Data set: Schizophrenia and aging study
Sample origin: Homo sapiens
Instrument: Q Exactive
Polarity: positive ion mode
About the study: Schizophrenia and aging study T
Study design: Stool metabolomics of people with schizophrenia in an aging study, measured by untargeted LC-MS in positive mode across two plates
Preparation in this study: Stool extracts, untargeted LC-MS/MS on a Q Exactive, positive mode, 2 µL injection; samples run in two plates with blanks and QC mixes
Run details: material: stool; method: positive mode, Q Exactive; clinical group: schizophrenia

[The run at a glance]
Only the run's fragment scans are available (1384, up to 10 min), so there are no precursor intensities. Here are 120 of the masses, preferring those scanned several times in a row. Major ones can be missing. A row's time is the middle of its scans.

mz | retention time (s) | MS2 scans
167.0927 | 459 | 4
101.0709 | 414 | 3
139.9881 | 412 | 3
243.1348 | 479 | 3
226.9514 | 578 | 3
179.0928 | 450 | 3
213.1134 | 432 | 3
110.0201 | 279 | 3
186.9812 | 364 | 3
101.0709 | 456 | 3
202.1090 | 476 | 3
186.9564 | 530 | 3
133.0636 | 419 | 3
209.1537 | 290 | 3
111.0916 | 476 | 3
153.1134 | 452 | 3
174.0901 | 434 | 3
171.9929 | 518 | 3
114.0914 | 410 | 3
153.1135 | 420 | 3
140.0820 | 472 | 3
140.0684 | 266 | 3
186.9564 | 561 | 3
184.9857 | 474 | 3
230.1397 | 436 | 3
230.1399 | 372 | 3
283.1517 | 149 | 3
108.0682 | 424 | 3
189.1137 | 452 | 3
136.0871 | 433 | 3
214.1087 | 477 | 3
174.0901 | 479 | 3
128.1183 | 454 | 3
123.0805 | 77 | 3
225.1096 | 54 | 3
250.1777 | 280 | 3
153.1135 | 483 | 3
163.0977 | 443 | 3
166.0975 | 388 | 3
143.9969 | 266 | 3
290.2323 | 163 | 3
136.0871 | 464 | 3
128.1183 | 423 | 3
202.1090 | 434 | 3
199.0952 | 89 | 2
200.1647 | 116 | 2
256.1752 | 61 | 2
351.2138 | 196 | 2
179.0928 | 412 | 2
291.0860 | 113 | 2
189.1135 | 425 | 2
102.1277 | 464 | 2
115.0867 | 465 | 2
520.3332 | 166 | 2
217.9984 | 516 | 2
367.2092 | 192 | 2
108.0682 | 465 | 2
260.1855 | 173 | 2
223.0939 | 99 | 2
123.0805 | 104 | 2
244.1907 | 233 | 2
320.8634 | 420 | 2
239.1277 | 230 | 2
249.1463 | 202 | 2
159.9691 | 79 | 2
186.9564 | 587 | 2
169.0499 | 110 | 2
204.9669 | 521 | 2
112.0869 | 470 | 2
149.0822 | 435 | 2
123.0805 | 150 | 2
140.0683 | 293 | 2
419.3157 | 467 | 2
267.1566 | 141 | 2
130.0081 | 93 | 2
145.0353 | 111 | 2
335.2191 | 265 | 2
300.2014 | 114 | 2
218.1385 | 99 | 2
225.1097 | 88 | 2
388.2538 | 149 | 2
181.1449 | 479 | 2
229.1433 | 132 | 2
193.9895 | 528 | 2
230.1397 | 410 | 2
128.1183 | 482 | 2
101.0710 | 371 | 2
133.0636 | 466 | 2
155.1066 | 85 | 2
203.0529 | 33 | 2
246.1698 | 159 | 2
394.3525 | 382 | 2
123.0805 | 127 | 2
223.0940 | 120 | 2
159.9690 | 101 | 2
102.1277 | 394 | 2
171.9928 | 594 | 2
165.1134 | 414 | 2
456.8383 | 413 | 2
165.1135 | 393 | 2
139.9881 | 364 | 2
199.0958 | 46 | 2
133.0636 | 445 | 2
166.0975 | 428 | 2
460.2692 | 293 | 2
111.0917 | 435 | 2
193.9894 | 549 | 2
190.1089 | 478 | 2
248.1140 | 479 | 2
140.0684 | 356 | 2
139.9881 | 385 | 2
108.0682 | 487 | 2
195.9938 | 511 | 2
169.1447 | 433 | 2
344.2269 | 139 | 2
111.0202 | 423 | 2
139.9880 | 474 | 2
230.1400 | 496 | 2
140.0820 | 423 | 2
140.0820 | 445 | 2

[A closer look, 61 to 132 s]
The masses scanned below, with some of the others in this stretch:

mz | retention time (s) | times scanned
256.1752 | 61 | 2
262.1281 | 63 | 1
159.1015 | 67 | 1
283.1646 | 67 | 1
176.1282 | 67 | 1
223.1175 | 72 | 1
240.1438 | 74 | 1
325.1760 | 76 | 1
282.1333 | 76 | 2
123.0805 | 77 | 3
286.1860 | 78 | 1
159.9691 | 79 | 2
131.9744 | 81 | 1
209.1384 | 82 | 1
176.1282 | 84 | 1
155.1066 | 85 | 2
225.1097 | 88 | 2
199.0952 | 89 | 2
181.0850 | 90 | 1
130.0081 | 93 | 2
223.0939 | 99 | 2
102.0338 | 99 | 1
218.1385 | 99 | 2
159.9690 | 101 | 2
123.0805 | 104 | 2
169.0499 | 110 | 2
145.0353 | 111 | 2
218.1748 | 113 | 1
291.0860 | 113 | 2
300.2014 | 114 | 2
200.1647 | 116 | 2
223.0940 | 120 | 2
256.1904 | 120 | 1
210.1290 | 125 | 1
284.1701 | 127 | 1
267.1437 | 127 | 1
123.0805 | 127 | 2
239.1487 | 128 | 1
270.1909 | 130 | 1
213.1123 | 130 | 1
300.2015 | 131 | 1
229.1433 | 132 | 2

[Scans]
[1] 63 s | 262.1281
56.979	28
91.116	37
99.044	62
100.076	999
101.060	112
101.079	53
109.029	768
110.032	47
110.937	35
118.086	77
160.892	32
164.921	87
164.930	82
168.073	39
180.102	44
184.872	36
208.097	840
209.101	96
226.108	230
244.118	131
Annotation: C11H20NO6+; most likely C11H19NO6 as [M+H]+. No structure assigned.
Candidates for C11H19NO6 [M+H]+, with the chance of each: CC(O)(CC(=O)O)CC(=O)NCCCCC(=O)O (in silico) 14%; other 86%
Fragment ions: 99.044: C5H7O2+; 100.076: C5H10NO+; 101.060: C5H9O2+; 109.029: C6H5O2+; 118.086: C5H12NO2+; 180.102: C10H14NO2+; 208.097: C11H14NO3+; 226.108: C11H16NO4+; 244.118: C11H18NO5+

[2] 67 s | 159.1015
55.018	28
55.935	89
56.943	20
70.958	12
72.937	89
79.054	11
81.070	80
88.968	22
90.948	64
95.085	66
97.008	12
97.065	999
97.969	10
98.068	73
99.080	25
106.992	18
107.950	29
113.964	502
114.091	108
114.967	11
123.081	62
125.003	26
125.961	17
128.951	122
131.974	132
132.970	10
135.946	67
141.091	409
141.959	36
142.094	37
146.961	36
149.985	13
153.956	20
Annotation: C8H15O3+; most likely C8H14O3 as [M+H]+. No structure assigned.
Fragment ions: 81.070: C6H9+; 95.085: C7H11+; 97.065: C6H9O+; 123.081: C8H11O+; 141.091: C8H13O2+

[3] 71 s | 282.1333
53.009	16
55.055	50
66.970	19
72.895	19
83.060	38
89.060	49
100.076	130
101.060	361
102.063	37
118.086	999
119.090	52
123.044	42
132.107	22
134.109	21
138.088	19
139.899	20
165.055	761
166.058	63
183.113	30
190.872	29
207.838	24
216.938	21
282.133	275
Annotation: Best ion formula, uncertain: C14H20NO5+.
Fragment ions: 55.055: C4H7+; 89.060: C4H9O2+; 100.076: C5H10NO+; 101.060: C5H9O2+; 118.086: C5H12NO2+; 123.044: C7H7O2+; 165.055: C9H9O3+; 282.133: precursor

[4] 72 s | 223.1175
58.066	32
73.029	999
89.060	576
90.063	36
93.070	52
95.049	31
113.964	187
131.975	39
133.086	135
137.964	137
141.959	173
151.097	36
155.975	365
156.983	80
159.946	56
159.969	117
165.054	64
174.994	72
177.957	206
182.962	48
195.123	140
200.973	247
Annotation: [M+H]+ of C9H18O6, probably 2-[2-[2-(2-hydroxyethoxy)ethoxy]ethoxy]ethyl formate, O=COCCOCCOCCOCCO.
Candidates for C9H18O6 [M+H]+, with the chance of each: 2-[2-[2-(2-hydroxyethoxy)ethoxy]ethoxy]ethyl formate, O=COCCOCCOCCOCCO 77%; other 23%
Fragment ions: 73.029: C3H5O2+; 89.060: C4H9O2+ (piece *CCOCCO); 93.070: C7H9+; 133.086: C6H13O3+ (piece *CCOCCOCCO); 195.123: C8H19O5+

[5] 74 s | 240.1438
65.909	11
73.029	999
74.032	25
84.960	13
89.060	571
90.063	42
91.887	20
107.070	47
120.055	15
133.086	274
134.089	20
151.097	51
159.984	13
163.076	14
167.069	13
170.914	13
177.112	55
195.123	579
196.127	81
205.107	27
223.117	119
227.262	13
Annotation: Elutes with scan 4, and together they fit one molecule, C9H18O6, as [M+H]+ there and [M+NH4]+ here. The ion is then C9H22NO6+.
Fragment ions: 73.029: C3H5O2+; 89.060: C4H9O2+; 107.070: C4H11O3+; 133.086: C6H13O3+; 151.097: C6H15O4+; 177.112: C8H17O4+; 195.123: C8H19O5+; 223.117: C9H19O6+

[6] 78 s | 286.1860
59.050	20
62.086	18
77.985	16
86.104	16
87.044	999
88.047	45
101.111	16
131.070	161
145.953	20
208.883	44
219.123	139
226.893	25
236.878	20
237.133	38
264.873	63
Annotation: Best ion formula, uncertain: C11H28NO7+.
Candidates for C11H24O7 [M+NH4]+, with the chance of each: COC(O)COCCOCCOCCOCCO 15%; other 85%
Fragment ions: 87.044: C4H7O2+; 131.070: C6H11O3+; 219.123: C10H19O5+

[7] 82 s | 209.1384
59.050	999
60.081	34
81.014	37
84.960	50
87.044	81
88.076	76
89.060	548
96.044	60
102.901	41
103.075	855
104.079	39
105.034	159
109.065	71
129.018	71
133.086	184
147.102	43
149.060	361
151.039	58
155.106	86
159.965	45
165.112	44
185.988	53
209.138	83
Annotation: [M+H]+ of C9H20O5, probably COCCOCCOCCOCCO.
Candidates for C9H20O5 [M+H]+, with the chance of each: COCCOCCOCCOCCO 80%; other 20%
Fragment ions: 59.050: C3H7O+; 87.044: C4H7O2+; 89.060: C4H9O2+; 103.075: C5H11O2+ (piece *CCOCCOC); 109.065: C7H9O+; 133.086: C6H13O3+; 147.102: C7H15O3+ (piece *CCOCCOCCOC); 155.106: C9H15O2+; 165.112: C7H17O4+; 209.138: precursor

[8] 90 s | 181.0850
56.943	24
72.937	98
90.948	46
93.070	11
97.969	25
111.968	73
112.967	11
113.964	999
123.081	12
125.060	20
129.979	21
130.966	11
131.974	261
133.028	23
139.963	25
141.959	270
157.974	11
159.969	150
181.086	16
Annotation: Reads as inorganic or metal-containing ion.

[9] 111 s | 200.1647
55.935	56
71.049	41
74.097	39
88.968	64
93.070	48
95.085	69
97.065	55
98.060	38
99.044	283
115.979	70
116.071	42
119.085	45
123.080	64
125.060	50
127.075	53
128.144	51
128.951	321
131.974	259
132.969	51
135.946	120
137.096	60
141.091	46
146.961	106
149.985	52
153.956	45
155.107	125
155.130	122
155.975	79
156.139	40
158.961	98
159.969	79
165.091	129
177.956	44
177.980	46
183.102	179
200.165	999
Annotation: Best ion formula, uncertain: C11H22NO2+. This scan alone may not settle the call.

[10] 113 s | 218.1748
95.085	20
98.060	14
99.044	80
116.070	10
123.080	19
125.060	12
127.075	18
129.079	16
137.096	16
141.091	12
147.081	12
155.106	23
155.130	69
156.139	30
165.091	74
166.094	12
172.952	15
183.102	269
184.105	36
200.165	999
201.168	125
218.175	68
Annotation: C11H24NO3+; most likely C11H23NO3 as [M+H]+. No structure assigned.
Fragment ions: 99.044: C5H7O2+; 200.165: C11H22NO2+; 218.175: precursor

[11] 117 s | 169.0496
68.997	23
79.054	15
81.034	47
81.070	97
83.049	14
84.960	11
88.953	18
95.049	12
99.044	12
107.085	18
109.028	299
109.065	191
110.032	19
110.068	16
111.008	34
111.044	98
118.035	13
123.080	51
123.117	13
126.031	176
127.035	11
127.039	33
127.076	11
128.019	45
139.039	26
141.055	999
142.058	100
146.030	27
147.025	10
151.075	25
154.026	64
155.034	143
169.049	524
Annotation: C8H9O4+; most likely C8H8O4 as [M+H]+. No structure assigned.
Fragment ions: 81.034: C5H5O+; 81.070: C6H9+; 109.028: C6H5O2+; 111.044: C6H7O2+; 126.031: C6H6O3+•; 141.055: C7H9O3+; 155.034: C7H7O4+; 169.049: precursor

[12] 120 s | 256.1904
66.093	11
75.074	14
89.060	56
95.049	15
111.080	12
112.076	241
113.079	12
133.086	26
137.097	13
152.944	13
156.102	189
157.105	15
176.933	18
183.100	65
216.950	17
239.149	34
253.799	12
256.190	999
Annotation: The ion is C14H26NO3+.
Fragment ions: 95.049: C6H7O+; 111.080: C7H11O+; 112.076: C6H10NO+; 137.097: C9H13O+; 156.102: C8H14NO2+; 256.190: precursor

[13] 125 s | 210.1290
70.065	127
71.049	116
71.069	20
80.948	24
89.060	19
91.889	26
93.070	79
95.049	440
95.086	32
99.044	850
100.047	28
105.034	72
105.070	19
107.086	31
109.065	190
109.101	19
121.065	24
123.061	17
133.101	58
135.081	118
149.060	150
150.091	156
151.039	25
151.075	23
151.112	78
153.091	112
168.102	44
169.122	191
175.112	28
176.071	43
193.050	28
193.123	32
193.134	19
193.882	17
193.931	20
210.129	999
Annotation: Best ion formula, uncertain: C12H17FNO+. This scan alone may not settle the call.

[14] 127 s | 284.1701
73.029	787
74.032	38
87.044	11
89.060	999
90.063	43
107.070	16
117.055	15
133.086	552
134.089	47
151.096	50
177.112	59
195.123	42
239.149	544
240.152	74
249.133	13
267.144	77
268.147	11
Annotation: C11H26NO7+; most likely C11H22O7 as [M+NH4]+. No structure assigned. Likely class: Carboxylic acids and derivatives.
Candidates for C11H22O7 [M+NH4]+, with the chance of each: O=COCCOCCOCCOCCOCCO (in silico) 21%; other 79%
Fragment ions: 73.029: C3H5O2+; 89.060: C4H9O2+; 133.086: C6H13O3+; 151.096: C6H15O4+; 177.112: C8H17O4+; 195.123: C8H19O5+; 239.149: C10H23O6+; 267.144: C11H23O7+

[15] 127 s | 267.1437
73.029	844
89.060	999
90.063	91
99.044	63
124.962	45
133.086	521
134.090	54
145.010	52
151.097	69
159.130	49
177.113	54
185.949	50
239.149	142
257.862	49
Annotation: Appears at about the same time as scan 14, and the two masses fit one molecule, C11H22O7, as [M+NH4]+ there and [M+H]+ here. So this ion is probably C11H23O7+.
Candidates for C11H22O7 [M+H]+, with the chance of each: O=COCCOCCOCCOCCOCCO (in silico) 22%; other 78%
Fragment ions: 73.029: C3H5O2+; 89.060: C4H9O2+; 99.044: C5H7O2+; 133.086: C6H13O3+; 151.097: C6H15O4+; 177.113: C8H17O4+; 239.149: C10H23O6+

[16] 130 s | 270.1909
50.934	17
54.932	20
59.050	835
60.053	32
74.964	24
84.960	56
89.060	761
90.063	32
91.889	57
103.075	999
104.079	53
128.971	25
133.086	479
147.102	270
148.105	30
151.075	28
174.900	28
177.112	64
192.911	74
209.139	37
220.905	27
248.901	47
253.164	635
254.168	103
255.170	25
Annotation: C11H24O6, seen as [M+NH4]+; assigned to 2,5,8,11,14-Pentaoxahexadecan-16-ol, COCCOCCOCCOCCOCCO.
Candidates for C11H24O6 [M+NH4]+, with the chance of each: 2,5,8,11,14-Pentaoxahexadecan-16-ol, COCCOCCOCCOCCOCCO 90%; other 10%
Fragment ions: 59.050: C3H7O+; 89.060: C4H9O2+; 103.075: C5H11O2+ (piece *CCOCCOC); 133.086: C6H13O3+; 147.102: C7H15O3+ (piece *CCOCCOCCOC); 177.112: C8H17O4+; 253.164: C11H25O6+

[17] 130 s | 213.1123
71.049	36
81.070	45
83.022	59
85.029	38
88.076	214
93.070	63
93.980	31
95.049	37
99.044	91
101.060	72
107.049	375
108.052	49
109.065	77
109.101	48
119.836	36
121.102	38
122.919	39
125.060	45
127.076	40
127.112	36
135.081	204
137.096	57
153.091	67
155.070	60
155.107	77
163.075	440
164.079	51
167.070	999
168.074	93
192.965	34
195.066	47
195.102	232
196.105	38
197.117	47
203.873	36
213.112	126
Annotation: The ion is C11H17O4+.
Fragment ions: 81.070: C6H9+; 93.070: C7H9+; 99.044: C5H7O2+; 101.060: C5H9O2+; 107.049: C7H7O+; 109.065: C7H9O+; 109.101: C8H13+; 125.060: C7H9O2+; 127.076: C7H11O2+; 135.081: C9H11O+; 137.096: C9H13O+; 153.091: C9H13O2+; 155.070: C8H11O3+; 155.107: C9H15O2+; 163.075: C10H11O2+; 167.070: C9H11O3+; 195.102: C11H15O3+; 213.112: precursor

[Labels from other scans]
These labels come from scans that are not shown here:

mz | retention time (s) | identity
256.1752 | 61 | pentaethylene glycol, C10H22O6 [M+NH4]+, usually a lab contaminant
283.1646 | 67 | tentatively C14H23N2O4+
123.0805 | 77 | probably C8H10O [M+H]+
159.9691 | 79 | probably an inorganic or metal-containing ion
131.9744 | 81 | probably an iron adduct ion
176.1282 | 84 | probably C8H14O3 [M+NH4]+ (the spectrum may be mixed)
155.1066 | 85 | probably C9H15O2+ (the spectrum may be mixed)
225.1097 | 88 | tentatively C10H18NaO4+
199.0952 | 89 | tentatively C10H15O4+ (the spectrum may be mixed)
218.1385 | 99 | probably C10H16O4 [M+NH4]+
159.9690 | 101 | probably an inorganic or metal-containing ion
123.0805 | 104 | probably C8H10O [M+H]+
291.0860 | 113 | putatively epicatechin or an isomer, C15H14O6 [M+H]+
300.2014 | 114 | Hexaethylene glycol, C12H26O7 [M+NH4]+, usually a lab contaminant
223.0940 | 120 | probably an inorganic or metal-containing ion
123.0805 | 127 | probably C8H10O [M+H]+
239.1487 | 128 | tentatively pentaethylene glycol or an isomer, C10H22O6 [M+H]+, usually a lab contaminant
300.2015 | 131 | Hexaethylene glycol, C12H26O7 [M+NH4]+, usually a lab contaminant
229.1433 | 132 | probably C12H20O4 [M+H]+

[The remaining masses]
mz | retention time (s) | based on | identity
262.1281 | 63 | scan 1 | probably C11H19NO6 [M+H]+
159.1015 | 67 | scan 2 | probably C8H14O3 [M+H]+
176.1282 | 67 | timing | probably [M+NH4]+ of the molecule that gives 159.1015 (C8H14O3)
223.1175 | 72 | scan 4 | likely 2-[2-[2-(2-hydroxyethoxy)ethoxy]ethoxy]ethyl formate, C9H18O6 [M+H]+, usually a lab contaminant
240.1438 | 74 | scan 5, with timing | probably [M+NH4]+ of the molecule that gives 223.1175 (C9H18O6), usually a lab contaminant
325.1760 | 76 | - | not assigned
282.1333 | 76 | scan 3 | tentatively C14H20NO5+
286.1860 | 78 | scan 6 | tentatively C11H28NO7+
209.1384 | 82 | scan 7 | likely COCCOCCOCCOCCO, C9H20O5 [M+H]+, usually a lab contaminant
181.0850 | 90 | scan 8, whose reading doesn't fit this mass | not assigned
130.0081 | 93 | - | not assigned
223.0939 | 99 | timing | probably [M+Na]+ of the molecule that gives 218.1385 (C10H16O4)
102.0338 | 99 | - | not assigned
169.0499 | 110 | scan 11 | probably C8H8O4 [M+H]+
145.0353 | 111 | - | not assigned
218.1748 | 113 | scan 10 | probably C11H23NO3 [M+H]+
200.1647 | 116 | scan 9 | tentatively C11H22NO2+
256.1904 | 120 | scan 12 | C14H26NO3+
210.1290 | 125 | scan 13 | tentatively C12H17FNO+
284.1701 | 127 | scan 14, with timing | probably [M+NH4]+ of the molecule that gives 267.1437 (C11H22O7)
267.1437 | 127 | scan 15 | probably C11H22O7 [M+H]+
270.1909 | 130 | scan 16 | 2,5,8,11,14-Pentaoxahexadecan-16-ol, C11H24O6 [M+NH4]+, usually a lab contaminant
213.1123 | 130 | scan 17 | C11H17O4+

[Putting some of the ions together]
- At 67 s, 2 masses probably come from one molecule, C8H14O3: 159.1015 [M+H]+ and 176.1282 [M+NH4]+.
- At 72 s, 2 masses probably come from one molecule, likely 2-[2-[2-(2-hydroxyethoxy)ethoxy]ethoxy]ethyl formate (C9H18O6), usually a lab contaminant: 223.1175 [M+H]+ and 240.1438 [M+NH4]+.
- At 99 s, 2 masses probably come from one molecule, C10H16O4: 218.1385 [M+NH4]+ and 223.0939 [M+Na]+.
- At 127 s, 2 masses probably come from one molecule, C11H22O7: 267.1437 [M+H]+ and 284.1701 [M+NH4]+.